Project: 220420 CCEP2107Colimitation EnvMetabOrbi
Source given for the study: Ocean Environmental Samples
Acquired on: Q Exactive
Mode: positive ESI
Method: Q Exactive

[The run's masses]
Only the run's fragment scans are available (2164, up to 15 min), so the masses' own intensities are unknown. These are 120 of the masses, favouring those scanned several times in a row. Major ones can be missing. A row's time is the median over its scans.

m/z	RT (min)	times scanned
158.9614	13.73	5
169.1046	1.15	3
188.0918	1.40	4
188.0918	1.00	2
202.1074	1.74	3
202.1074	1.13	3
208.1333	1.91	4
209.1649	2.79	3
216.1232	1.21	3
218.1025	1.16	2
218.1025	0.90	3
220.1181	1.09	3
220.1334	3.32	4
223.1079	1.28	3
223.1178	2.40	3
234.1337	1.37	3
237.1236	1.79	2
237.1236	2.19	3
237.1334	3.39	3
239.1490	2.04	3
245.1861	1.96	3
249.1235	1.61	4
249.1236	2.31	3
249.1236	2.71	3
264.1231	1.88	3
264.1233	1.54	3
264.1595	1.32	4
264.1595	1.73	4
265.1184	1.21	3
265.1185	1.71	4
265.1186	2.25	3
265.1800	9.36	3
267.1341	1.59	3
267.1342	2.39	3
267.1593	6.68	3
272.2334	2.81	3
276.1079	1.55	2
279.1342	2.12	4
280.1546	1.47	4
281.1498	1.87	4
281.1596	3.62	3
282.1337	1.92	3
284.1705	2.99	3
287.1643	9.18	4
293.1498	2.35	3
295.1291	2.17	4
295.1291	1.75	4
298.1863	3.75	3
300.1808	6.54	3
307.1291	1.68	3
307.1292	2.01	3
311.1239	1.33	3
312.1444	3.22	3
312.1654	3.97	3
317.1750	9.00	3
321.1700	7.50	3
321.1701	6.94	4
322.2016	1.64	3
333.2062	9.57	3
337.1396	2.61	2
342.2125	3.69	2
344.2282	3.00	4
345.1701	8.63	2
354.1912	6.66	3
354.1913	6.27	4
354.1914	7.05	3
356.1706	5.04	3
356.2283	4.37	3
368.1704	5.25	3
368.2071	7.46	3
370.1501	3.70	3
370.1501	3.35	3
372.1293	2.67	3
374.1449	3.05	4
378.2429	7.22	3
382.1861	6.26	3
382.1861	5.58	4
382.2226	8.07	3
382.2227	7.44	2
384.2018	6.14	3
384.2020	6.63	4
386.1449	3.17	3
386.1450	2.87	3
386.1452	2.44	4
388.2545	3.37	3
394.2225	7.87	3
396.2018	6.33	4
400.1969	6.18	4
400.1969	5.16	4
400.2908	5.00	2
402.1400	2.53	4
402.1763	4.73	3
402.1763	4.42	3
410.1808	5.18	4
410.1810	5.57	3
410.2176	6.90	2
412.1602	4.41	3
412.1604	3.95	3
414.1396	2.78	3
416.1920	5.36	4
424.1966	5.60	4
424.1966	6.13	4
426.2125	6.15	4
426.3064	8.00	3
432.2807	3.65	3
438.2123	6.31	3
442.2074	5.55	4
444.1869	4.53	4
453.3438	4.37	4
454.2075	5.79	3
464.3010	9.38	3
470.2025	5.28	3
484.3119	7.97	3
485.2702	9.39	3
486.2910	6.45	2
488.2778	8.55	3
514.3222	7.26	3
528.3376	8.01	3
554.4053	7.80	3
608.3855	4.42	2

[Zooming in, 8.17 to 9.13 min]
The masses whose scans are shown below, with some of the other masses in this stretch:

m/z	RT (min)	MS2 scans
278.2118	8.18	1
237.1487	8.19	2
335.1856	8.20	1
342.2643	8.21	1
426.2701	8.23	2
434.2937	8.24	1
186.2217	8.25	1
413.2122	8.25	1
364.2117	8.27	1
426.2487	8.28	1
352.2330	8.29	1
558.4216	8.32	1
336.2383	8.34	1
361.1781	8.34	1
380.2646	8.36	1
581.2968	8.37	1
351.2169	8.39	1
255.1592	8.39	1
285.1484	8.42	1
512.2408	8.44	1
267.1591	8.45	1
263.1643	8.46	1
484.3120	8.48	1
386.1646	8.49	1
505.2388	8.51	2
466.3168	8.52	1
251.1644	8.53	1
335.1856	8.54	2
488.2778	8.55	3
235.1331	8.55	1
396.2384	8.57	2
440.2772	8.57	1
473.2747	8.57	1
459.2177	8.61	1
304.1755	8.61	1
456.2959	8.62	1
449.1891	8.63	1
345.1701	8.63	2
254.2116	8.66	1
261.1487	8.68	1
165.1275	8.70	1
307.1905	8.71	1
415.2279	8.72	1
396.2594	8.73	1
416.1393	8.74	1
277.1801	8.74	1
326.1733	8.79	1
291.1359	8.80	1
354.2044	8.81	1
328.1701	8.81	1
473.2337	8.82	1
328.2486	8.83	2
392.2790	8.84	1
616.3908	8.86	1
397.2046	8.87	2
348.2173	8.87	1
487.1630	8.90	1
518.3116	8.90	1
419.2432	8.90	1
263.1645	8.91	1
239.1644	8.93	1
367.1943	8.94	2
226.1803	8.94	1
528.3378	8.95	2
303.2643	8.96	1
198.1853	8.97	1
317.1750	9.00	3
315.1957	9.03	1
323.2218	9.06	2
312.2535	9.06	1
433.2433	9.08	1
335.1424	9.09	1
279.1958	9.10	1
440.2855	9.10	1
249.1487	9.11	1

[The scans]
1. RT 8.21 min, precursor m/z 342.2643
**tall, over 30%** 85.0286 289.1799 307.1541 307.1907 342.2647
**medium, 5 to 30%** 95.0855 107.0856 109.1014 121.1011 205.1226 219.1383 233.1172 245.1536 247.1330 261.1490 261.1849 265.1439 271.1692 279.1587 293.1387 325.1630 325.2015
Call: Ion formula probably C19H36NO4+.

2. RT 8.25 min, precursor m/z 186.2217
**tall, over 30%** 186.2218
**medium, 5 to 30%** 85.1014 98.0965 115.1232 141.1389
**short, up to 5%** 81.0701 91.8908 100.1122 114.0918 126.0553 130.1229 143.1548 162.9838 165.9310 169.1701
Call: Ion formula C12H28N+; adduct and structure open.

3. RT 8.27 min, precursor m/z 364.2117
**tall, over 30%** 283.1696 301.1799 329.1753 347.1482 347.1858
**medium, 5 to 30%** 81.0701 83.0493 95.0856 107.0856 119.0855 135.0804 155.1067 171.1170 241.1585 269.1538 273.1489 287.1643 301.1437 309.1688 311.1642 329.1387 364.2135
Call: Likely formula C20H26O5 ([M+NH4]+, ion C20H30NO5+).
Peak assignments: 81.0701 C6H9+ | 83.0493 C5H7O+ | 95.0856 C7H11+ | 107.0856 C8H11+ | 119.0855 C9H11+ | 135.0804 C9H11O+ | 155.1067 C9H15O2+ | 171.1170 C13H15+ loss of C7H15NO5 | 241.1585 C17H21O+ loss of C3H9NO4 | 269.1538 C18H21O2+ | 273.1489 C17H21O3+ loss of C3H9NO2 | 283.1696 C19H23O2+ | 287.1643 C18H23O3+ loss of C2H7NO2 | 301.1437 C18H21O4+ | 301.1799 C19H25O3+ loss of CH5NO2 | 311.1642 C20H23O3+ loss of 2 H2O + NH3 | 329.1753 C20H25O4+ loss of H2O + NH3 | 347.1858 C20H27O5+ loss of NH3 | 364.2135 C20H30NO5+ precursor

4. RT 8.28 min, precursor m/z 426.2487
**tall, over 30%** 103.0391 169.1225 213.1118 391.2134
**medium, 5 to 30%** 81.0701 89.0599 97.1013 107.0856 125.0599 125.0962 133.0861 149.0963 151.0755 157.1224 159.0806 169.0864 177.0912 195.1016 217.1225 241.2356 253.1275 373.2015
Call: Likely formula C22H32O7 ([M+NH4]+, ion C22H36NO7+).
Peak assignments: 81.0701 C6H9+ | 89.0599 C4H9O2+ | 97.1013 C7H13+ | 103.0391 C4H7O3+ | 107.0856 C8H11+ | 125.0599 C7H9O2+ | 125.0962 C8H13O+ | 133.0861 C6H13O3+ | 149.0963 C10H13O+ | 151.0755 C9H11O2+ | 157.1224 C9H17O2+ | 159.0806 C11H11O+ | 169.0864 C9H13O3+ | 169.1225 C10H17O2+ | 177.0912 C11H13O2+ | 195.1016 C11H15O3+ | 213.1118 C11H17O4+ | 217.1225 C14H17O2+ | 253.1275 C10H21O7+ loss of C12H15N | 373.2015 C22H29O5+ loss of 2 H2O + NH3

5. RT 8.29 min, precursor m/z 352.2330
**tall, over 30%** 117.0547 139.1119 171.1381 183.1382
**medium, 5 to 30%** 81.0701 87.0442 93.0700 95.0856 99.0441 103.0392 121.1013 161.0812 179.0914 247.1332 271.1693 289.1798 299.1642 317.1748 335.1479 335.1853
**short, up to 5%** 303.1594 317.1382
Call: Likely formula C16H30O7 ([M+NH4]+, ion C16H34NO7+).
Peak assignments: 81.0701 C6H9+ | 87.0442 C4H7O2+ | 93.0700 C7H9+ | 95.0856 C7H11+ | 99.0441 C5H7O2+ | 103.0392 C4H7O3+ | 117.0547 C5H9O3+ | 121.1013 C9H13+ | 139.1119 C9H15O+ | 161.0812 C7H13O4+ loss of C9H21NO3 | 171.1381 C10H19O2+ loss of C6H15NO5 | 179.0914 C7H15O5+ loss of C9H19NO2 | 183.1382 C11H19O2+

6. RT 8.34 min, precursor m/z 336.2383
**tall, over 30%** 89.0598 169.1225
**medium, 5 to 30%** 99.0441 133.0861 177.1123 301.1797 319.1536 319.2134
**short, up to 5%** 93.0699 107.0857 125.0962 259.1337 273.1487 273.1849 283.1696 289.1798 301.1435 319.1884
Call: Ion formula C16H34NO6+; adduct and structure open.
Peak assignments: 89.0598 C4H9O2+ | 99.0441 C5H7O2+ | 133.0861 C6H13O3+ | 169.1225 C10H17O2+ | 177.1123 C8H17O4+ loss of C8H17NO2

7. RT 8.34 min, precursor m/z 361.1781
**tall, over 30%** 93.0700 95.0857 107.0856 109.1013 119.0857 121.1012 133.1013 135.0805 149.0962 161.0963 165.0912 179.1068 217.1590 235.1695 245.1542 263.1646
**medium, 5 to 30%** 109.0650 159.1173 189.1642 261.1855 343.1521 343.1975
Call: Ion formula probably C18H30ClO5+. This ion alone may not settle the call.
Peak assignments: 93.0700 C7H9+ | 95.0857 C7H11+ | 107.0856 C8H11+ | 109.0650 C7H9O+ | 109.1013 C8H13+ | 119.0857 C9H11+ | 121.1012 C9H13+ | 133.1013 C10H13+ | 135.0805 C9H11O+ | 149.0962 C10H13O+ | 159.1173 C12H15+ | 161.0963 C11H13O+ | 165.0912 C10H13O2+ loss of C8H17ClO3 | 179.1068 C11H15O2+ loss of C7H15ClO3 | 189.1642 C14H21+ loss of C4H9ClO5 | 217.1590 C15H21O+ | 235.1695 C15H23O2+ loss of C3H7ClO3 | 245.1542 C16H21O2+ | 261.1855 C17H25O2+ | 263.1646 C16H23O3+

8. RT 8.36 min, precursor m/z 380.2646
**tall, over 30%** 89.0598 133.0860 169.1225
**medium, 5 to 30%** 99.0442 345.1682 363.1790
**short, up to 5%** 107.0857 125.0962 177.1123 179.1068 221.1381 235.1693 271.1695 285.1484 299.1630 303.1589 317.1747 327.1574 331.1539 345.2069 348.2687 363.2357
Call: Likely formula C18H34O7 ([M+NH4]+, ion C18H38NO7+).
Peak assignments: 89.0598 C4H9O2+ | 99.0442 C5H7O2+ | 133.0860 C6H13O3+ | 169.1225 C10H17O2+ | 221.1381 C10H21O5+ loss of C8H17NO2

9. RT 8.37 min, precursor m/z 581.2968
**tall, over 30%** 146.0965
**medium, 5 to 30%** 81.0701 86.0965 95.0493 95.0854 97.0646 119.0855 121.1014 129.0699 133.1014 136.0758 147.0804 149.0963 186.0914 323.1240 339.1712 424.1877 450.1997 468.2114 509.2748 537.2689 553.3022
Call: Likely formula C31H40N4O7 ([M+H]+, ion C31H41N4O7+).
Peak assignments: 81.0701 C6H9+ | 86.0965 C5H12N+ | 95.0493 C6H7O+ | 95.0854 C7H11+ | 97.0646 C6H9O+ | 119.0855 C9H11+ | 121.1014 C9H13+ | 129.0699 C10H9+ | 133.1014 C10H13+ | 136.0758 C8H10NO+ | 146.0965 C10H12N+ | 147.0804 C10H11O+ | 149.0963 C10H13O+ | 186.0914 C12H12NO+ | 323.1240 C15H19N2O6+ | 339.1712 C20H23N2O3+ | 424.1877 C23H26N3O5+ loss of C8H15NO2 | 553.3022 C30H41N4O6+ loss of CO

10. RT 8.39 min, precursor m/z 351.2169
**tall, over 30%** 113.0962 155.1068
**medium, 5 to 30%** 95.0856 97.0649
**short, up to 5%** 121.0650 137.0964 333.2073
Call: Ion formula C20H31O5+; adduct and structure open.
Peak assignments: 95.0856 C7H11+ | 97.0649 C6H9O+ | 113.0962 C7H13O+ | 121.0650 C8H9O+ | 155.1068 C9H15O2+ loss of C11H16O3

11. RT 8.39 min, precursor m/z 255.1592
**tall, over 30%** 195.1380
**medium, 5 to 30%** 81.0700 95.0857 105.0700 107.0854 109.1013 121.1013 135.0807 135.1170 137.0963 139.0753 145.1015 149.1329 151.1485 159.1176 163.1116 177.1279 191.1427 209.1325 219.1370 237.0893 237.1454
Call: Ion formula C14H23O4+; adduct and structure open.
Peak assignments: 81.0700 C6H9+ loss of C8H14O4 | 95.0857 C7H11+ loss of C7H12O4 | 105.0700 C8H9+ loss of C6H14O4 | 107.0854 C8H11+ loss of C6H12O4 | 109.1013 C8H13+ loss of C6H10O4 | 121.1013 C9H13+ loss of C5H10O4 | 135.0807 C9H11O+ loss of C5H12O3 | 135.1170 C10H15+ loss of C4H8O4 | 137.0963 C9H13O+ loss of C5H10O3 | 139.0753 C8H11O2+ loss of C6H12O2 | 145.1015 C11H13+ | 149.1329 C11H17+ loss of C3H6O4 | 151.1485 C11H19+ loss of C3H4O4 | 159.1176 C12H15+ | 163.1116 C11H15O+ loss of C3H8O3 | 177.1279 C12H17O+ loss of C2H6O3 | 191.1427 C13H19O+ loss of CH2O2 + H2O | 195.1380 C12H19O2+ loss of C2H4O2

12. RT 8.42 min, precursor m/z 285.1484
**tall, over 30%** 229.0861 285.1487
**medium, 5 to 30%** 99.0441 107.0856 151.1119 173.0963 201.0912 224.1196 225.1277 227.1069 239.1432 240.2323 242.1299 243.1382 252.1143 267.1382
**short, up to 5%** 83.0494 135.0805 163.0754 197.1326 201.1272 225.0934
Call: Ion formula C18H21O3+; adduct and structure open.
Peak assignments: 83.0494 C5H7O+ | 99.0441 C5H7O2+ loss of C13H14O | 107.0856 C8H11+ loss of C10H10O3 | 135.0805 C9H11O+ loss of C9H10O2 | 151.1119 C10H15O+ loss of C8H6O2 | 163.0754 C10H11O2+ loss of C8H10O | 173.0963 C12H13O+ loss of C6H8O2 | 197.1326 C15H17+ loss of C3H4O3 | 201.0912 C13H13O2+ loss of C5H8O | 201.1272 C14H17O+ loss of C4H4O2 | 225.1277 C16H17O+ loss of C2H4O2 | 227.1069 C15H15O2+ loss of C3H6O | 229.0861 C14H13O3+ loss of C4H8 | 239.1432 C17H19O+ loss of CH2O2 | 242.1299 C16H18O2+• | 243.1382 C16H19O2+ loss of C2H2O | 252.1143 C17H16O2+• | 267.1382 C18H19O2+ loss of H2O | 285.1487 C18H21O3+ precursor

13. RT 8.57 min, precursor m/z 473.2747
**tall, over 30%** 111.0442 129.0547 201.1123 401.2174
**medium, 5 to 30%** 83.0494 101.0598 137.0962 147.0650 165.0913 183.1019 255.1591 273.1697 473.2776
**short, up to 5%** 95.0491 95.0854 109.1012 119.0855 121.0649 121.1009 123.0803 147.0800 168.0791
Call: Ion formula probably C24H41O9+.
Peak assignments: 83.0494 C5H7O+ | 101.0598 C5H9O2+ | 109.1012 C8H13+ | 111.0442 C6H7O2+ | 129.0547 C6H9O3+ | 137.0962 C9H13O+ | 147.0650 C6H11O4+ | 165.0913 C10H13O2+ | 183.1019 C10H15O3+ | 201.1123 C10H17O4+ | 255.1591 C14H23O4+ | 273.1697 C14H25O5+ | 401.2174 C20H33O8+ loss of C4H8O | 473.2776 C24H41O9+ precursor

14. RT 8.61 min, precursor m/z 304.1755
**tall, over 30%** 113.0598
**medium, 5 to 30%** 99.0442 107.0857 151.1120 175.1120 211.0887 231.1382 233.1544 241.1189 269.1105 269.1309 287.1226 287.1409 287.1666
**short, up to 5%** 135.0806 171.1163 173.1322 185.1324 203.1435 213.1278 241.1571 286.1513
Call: Ion formula probably C14H26NO6+.
Peak assignments: 99.0442 C5H7O2+ | 107.0857 C8H11+ loss of C6H15NO6 | 113.0598 C6H9O2+ loss of C8H17NO4 | 151.1120 C10H15O+ loss of C4H11NO5 | 175.1120 C12H15O+

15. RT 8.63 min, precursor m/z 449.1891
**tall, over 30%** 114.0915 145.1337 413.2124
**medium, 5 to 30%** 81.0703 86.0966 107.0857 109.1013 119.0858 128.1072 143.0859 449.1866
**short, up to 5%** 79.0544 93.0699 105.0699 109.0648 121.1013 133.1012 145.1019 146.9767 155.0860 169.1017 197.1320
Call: Mass differences fit HCl to 413.2124. By mass alone: 145.1337 C7H17N2O+, 143.0859 C11H11+, 128.1072 C7H14NO+, 119.0858 C9H11+, 114.0915 C6H12NO+, 109.1013 C8H13+, 107.0857 C8H11+, 86.0966 C5H12N+, 81.0703 C6H9+. Commonly read as 86.0966 (leucine or isoleucine immonium), though other structures fit. No confident formula. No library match.

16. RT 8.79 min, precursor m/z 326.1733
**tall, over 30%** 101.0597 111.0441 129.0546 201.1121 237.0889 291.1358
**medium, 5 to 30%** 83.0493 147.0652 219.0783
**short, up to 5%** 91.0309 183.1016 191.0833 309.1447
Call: Ion formula probably C14H29ClNO5+. This ion alone may not settle the call.
Peak assignments: 83.0493 C5H7O+ | 101.0597 C5H9O2+ | 111.0441 C6H7O2+ | 129.0546 C6H9O3+ | 147.0652 C6H11O4+ loss of C8H18ClNO | 237.0889 C10H18ClO4+ loss of C4H11NO | 291.1358 C14H24ClO4+ loss of H2O + NH3

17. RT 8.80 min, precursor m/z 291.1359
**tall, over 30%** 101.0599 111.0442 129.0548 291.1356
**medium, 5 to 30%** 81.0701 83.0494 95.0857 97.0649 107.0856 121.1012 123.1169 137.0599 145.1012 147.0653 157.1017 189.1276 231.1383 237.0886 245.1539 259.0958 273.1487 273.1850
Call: By mass alone: 157.1017 C12H13+, 147.0653 C6H11O4+, 145.1012 C11H13+, 137.0599 C8H9O2+, 129.0548 C6H9O3+, 123.1169 C9H15+, 121.1012 C9H13+, 111.0442 C6H7O2+, 107.0856 C8H11+, 101.0599 C5H9O2+, 97.0649 C6H9O+, 95.0857 C7H11+, 83.0494 C5H7O+, 81.0701 C6H9+. Ranked ion formulas (unconfirmed): C13H24O5P+, score 0.11. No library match.

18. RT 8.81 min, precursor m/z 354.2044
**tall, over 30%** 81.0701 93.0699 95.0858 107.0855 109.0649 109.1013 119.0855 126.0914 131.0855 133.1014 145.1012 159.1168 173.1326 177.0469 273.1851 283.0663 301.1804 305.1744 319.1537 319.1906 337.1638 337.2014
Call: Likely metal adduct ion.

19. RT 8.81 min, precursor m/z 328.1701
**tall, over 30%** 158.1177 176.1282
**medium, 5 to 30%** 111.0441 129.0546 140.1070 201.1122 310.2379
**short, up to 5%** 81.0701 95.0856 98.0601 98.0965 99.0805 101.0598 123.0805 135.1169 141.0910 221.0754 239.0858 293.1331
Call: By mass alone: 158.1177 C8H16NO2+, 140.1070 C8H14NO+, 129.0546 C6H9O3+, 111.0441 C6H7O2+. No confident formula. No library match.

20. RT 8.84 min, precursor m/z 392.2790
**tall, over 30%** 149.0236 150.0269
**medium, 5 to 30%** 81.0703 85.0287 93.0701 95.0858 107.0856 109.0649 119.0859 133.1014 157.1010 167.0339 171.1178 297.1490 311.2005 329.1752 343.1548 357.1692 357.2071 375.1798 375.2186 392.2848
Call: Ion formula C23H38NO4+; adduct and structure open. This scan alone may not settle the call.

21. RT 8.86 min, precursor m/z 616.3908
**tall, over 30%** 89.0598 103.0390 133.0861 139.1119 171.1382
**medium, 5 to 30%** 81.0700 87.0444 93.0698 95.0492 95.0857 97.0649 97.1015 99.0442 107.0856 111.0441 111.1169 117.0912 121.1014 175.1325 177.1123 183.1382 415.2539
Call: Likely formula C28H54O13 ([M+NH4]+, ion C28H58NO13+).
Peak assignments: 81.0700 C6H9+ | 87.0444 C4H7O2+ | 89.0598 C4H9O2+ | 93.0698 C7H9+ | 95.0492 C6H7O+ | 95.0857 C7H11+ | 97.0649 C6H9O+ | 97.1015 C7H13+ | 99.0442 C5H7O2+ | 103.0390 C4H7O3+ | 107.0856 C8H11+ | 111.0441 C6H7O2+ | 111.1169 C8H15+ | 117.0912 C6H13O2+ | 121.1014 C9H13+ | 133.0861 C6H13O3+ | 139.1119 C9H15O+ | 171.1382 C10H19O2+ | 175.1325 C9H19O3+ | 177.1123 C8H17O4+ | 183.1382 C11H19O2+ | 415.2539 C18H39O10+

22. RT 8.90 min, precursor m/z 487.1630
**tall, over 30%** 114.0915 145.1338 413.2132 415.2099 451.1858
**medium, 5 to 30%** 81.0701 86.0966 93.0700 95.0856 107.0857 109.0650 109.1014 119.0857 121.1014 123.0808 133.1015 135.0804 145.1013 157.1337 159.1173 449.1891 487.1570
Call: Mass differences fit HCl to 451.1858. By mass alone: 159.1173 C12H15+, 157.1337 C8H17N2O+, 145.1338 C7H17N2O+, 145.1013 C11H13+, 135.0804 C9H11O+, 133.1015 C10H13+, 123.0808 C8H11O+, 121.1014 C9H13+, 119.0857 C9H11+, 114.0915 C6H12NO+, 109.1014 C8H13+, 109.0650 C7H9O+, 107.0857 C8H11+, 95.0856 C7H11+, 93.0700 C7H9+, 86.0966 C5H12N+, 81.0701 C6H9+. Commonly read as 86.0966 (leucine or isoleucine immonium), though other structures fit. No confident formula. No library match.

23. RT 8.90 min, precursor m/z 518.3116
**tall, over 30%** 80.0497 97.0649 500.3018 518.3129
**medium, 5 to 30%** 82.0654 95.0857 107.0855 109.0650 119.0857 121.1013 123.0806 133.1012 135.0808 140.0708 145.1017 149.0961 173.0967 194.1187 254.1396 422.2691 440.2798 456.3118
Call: Ion formula C29H44NO7+; adduct and structure open.
Peak assignments: 80.0497 C5H6N+ | 82.0654 C5H8N+ | 95.0857 C7H11+ | 97.0649 C6H9O+ | 107.0855 C8H11+ | 109.0650 C7H9O+ | 119.0857 C9H11+ | 121.1013 C9H13+ | 123.0806 C8H11O+ | 133.1012 C10H13+ | 135.0808 C9H11O+ | 140.0708 C7H10NO2+ | 145.1017 C11H13+ | 149.0961 C10H13O+ | 173.0967 C12H13O+ | 194.1187 C11H16NO2+ | 254.1396 C13H20NO4+ | 422.2691 C27H36NO3+ | 440.2798 C27H38NO4+ loss of C2H6O3 | 456.3118 C28H42NO4+ loss of CH2O3 | 500.3018 C29H42NO6+ loss of H2O | 518.3129 C29H44NO7+ precursor

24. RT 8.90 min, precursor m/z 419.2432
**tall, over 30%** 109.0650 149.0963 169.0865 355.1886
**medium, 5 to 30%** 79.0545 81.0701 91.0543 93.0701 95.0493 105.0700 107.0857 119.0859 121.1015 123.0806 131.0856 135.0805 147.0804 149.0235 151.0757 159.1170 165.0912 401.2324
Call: Ion formula C24H35O6+; adduct and structure open.
Peak assignments: 79.0545 C6H7+ | 81.0701 C6H9+ | 91.0543 C7H7+ | 93.0701 C7H9+ | 95.0493 C6H7O+ | 105.0700 C8H9+ | 107.0857 C8H11+ | 109.0650 C7H9O+ | 119.0859 C9H11+ | 121.1015 C9H13+ | 123.0806 C8H11O+ | 131.0856 C10H11+ | 135.0805 C9H11O+ | 147.0804 C10H11O+ | 149.0235 C8H5O3+ | 149.0963 C10H13O+ | 151.0757 C9H11O2+ | 159.1170 C12H15+ | 165.0912 C10H13O2+ | 169.0865 C9H13O3+ | 401.2324 C24H33O5+ loss of H2O

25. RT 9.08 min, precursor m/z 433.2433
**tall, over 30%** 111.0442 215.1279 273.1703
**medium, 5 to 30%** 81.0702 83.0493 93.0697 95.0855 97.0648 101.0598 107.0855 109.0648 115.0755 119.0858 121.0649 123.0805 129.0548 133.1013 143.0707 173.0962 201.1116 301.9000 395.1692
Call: Likely formula C21H36O9 ([M+H]+, ion C21H37O9+).
Peak assignments: 81.0702 C6H9+ | 83.0493 C5H7O+ | 93.0697 C7H9+ | 95.0855 C7H11+ | 97.0648 C6H9O+ | 101.0598 C5H9O2+ | 107.0855 C8H11+ | 109.0648 C7H9O+ | 111.0442 C6H7O2+ | 115.0755 C6H11O2+ | 119.0858 C9H11+ | 121.0649 C8H9O+ | 123.0805 C8H11O+ | 129.0548 C6H9O3+ | 133.1013 C10H13+ | 143.0707 C7H11O3+ | 173.0962 C12H13O+ | 201.1116 C10H17O4+ | 215.1279 C11H19O4+ | 273.1703 C14H25O5+ loss of C7H12O4

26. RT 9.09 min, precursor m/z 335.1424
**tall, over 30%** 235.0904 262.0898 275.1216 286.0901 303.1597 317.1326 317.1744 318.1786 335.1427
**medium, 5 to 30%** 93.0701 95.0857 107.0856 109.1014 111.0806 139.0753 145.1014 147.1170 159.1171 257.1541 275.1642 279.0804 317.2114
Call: Mass differences fit H2O to 317.1326, C4H8 to 279.0804, C2H4O2 to 275.1216. Ranked ion formulas (unconfirmed): C17H23N2O3S+, score 0.83. Top candidate: [M+H]+ of C17H22N2O3S. Under C17H23N2O3S+: fragment formulas: 317.1326 C17H21N2O2S+, 286.0901 C16H16NO2S+, 279.0804 C13H15N2O3S+, 275.1642 C17H23O3+, 275.1216 C15H19N2OS+, 262.0898 C14H16NO2S+, 257.1541 C17H21O2+, 235.0904 C12H15N2OS+, 159.1171 C12H15+, 147.1170 C11H15+, 145.1014 C11H13+, 139.0753 C8H11O2+, 111.0806 C7H11O+, 109.1014 C8H13+, 107.0856 C8H11+, 95.0857 C7H11+, 93.0701 C7H9+. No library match.

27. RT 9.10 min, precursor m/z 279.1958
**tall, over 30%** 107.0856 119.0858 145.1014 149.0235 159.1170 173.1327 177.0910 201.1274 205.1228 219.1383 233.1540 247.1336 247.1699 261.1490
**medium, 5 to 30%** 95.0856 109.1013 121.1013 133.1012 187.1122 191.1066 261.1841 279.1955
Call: Ion formula C17H27O3+; adduct and structure open.
Peak assignments: 95.0856 C7H11+ loss of C10H16O3 | 107.0856 C8H11+ loss of C9H16O3 | 109.1013 C8H13+ loss of C9H14O3 | 119.0858 C9H11+ loss of C8H16O3 | 121.1013 C9H13+ loss of C8H14O3 | 133.1012 C10H13+ loss of C7H14O3 | 145.1014 C11H13+ loss of C6H14O3 | 159.1170 C12H15+ loss of C5H12O3 | 173.1327 C13H17+ loss of C4H10O3 | 177.0910 C11H13O2+ loss of C6H14O | 191.1066 C12H15O2+ loss of C5H12O | 201.1274 C14H17O+ | 205.1228 C13H17O2+ loss of C4H10O | 219.1383 C14H19O2+ loss of C3H8O | 233.1540 C15H21O2+ loss of C2H6O | 247.1699 C16H23O2+ loss of CH4O | 279.1955 C17H27O3+ precursor

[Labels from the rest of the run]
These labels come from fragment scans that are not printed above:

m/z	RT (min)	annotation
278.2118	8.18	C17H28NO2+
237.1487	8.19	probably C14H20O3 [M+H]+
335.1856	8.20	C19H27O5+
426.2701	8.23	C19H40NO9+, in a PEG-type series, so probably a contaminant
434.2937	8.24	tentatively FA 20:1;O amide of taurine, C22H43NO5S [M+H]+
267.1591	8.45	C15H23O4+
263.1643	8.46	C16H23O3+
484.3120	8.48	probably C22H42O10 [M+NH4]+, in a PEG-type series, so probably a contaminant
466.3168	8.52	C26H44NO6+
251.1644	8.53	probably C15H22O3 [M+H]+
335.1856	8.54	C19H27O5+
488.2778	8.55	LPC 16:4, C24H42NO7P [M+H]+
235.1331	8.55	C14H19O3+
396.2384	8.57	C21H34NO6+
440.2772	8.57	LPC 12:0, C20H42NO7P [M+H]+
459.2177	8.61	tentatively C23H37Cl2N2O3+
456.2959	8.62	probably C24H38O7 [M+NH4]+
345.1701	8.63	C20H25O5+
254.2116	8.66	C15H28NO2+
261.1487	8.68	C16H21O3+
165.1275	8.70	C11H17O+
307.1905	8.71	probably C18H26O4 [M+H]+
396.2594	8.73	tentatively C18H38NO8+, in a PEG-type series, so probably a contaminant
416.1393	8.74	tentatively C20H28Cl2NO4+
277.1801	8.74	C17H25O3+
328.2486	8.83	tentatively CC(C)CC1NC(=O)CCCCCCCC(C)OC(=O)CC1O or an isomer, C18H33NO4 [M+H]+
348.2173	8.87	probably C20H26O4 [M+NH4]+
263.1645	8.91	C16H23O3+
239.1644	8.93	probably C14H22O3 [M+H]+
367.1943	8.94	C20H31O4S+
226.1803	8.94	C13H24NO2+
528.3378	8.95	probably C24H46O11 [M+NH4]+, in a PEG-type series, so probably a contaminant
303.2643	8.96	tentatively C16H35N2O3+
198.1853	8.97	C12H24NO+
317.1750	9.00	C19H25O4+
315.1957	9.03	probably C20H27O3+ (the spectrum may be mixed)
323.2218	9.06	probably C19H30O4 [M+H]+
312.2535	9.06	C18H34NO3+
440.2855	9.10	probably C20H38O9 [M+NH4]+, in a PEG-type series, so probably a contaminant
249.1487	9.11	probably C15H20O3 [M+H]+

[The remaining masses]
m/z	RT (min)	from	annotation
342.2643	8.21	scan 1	tentatively C19H36NO4+
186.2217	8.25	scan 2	probably C12H28N+
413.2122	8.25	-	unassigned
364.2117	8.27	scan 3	probably C20H26O5 [M+NH4]+
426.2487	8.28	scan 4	probably C22H32O7 [M+NH4]+
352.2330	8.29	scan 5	probably C16H30O7 [M+NH4]+, in a PEG-type series, so probably a contaminant
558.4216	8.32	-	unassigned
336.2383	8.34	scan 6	C16H34NO6+
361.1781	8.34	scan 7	tentatively C18H30ClO5+
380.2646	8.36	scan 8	probably C18H34O7 [M+NH4]+
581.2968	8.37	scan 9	probably C31H40N4O7 [M+H]+
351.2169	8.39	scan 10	C20H31O5+
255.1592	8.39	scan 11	C14H23O4+
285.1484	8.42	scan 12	C18H21O3+
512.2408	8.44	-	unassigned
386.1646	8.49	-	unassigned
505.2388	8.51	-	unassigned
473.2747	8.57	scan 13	tentatively C24H41O9+
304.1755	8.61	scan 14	tentatively C14H26NO6+
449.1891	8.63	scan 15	unassigned
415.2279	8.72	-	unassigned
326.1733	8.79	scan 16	tentatively C14H29ClNO5+
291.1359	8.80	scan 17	unassigned
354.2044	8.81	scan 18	probably a metal adduct ion
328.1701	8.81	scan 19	unassigned
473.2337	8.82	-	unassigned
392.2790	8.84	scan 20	probably C23H38NO4+
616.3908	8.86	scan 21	probably C28H54O13 [M+NH4]+
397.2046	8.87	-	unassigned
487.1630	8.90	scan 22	unassigned
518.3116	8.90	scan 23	C29H44NO7+
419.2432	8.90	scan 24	C24H35O6+
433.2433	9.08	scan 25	probably C21H36O9 [M+H]+
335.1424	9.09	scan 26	unassigned
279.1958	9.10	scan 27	C17H27O3+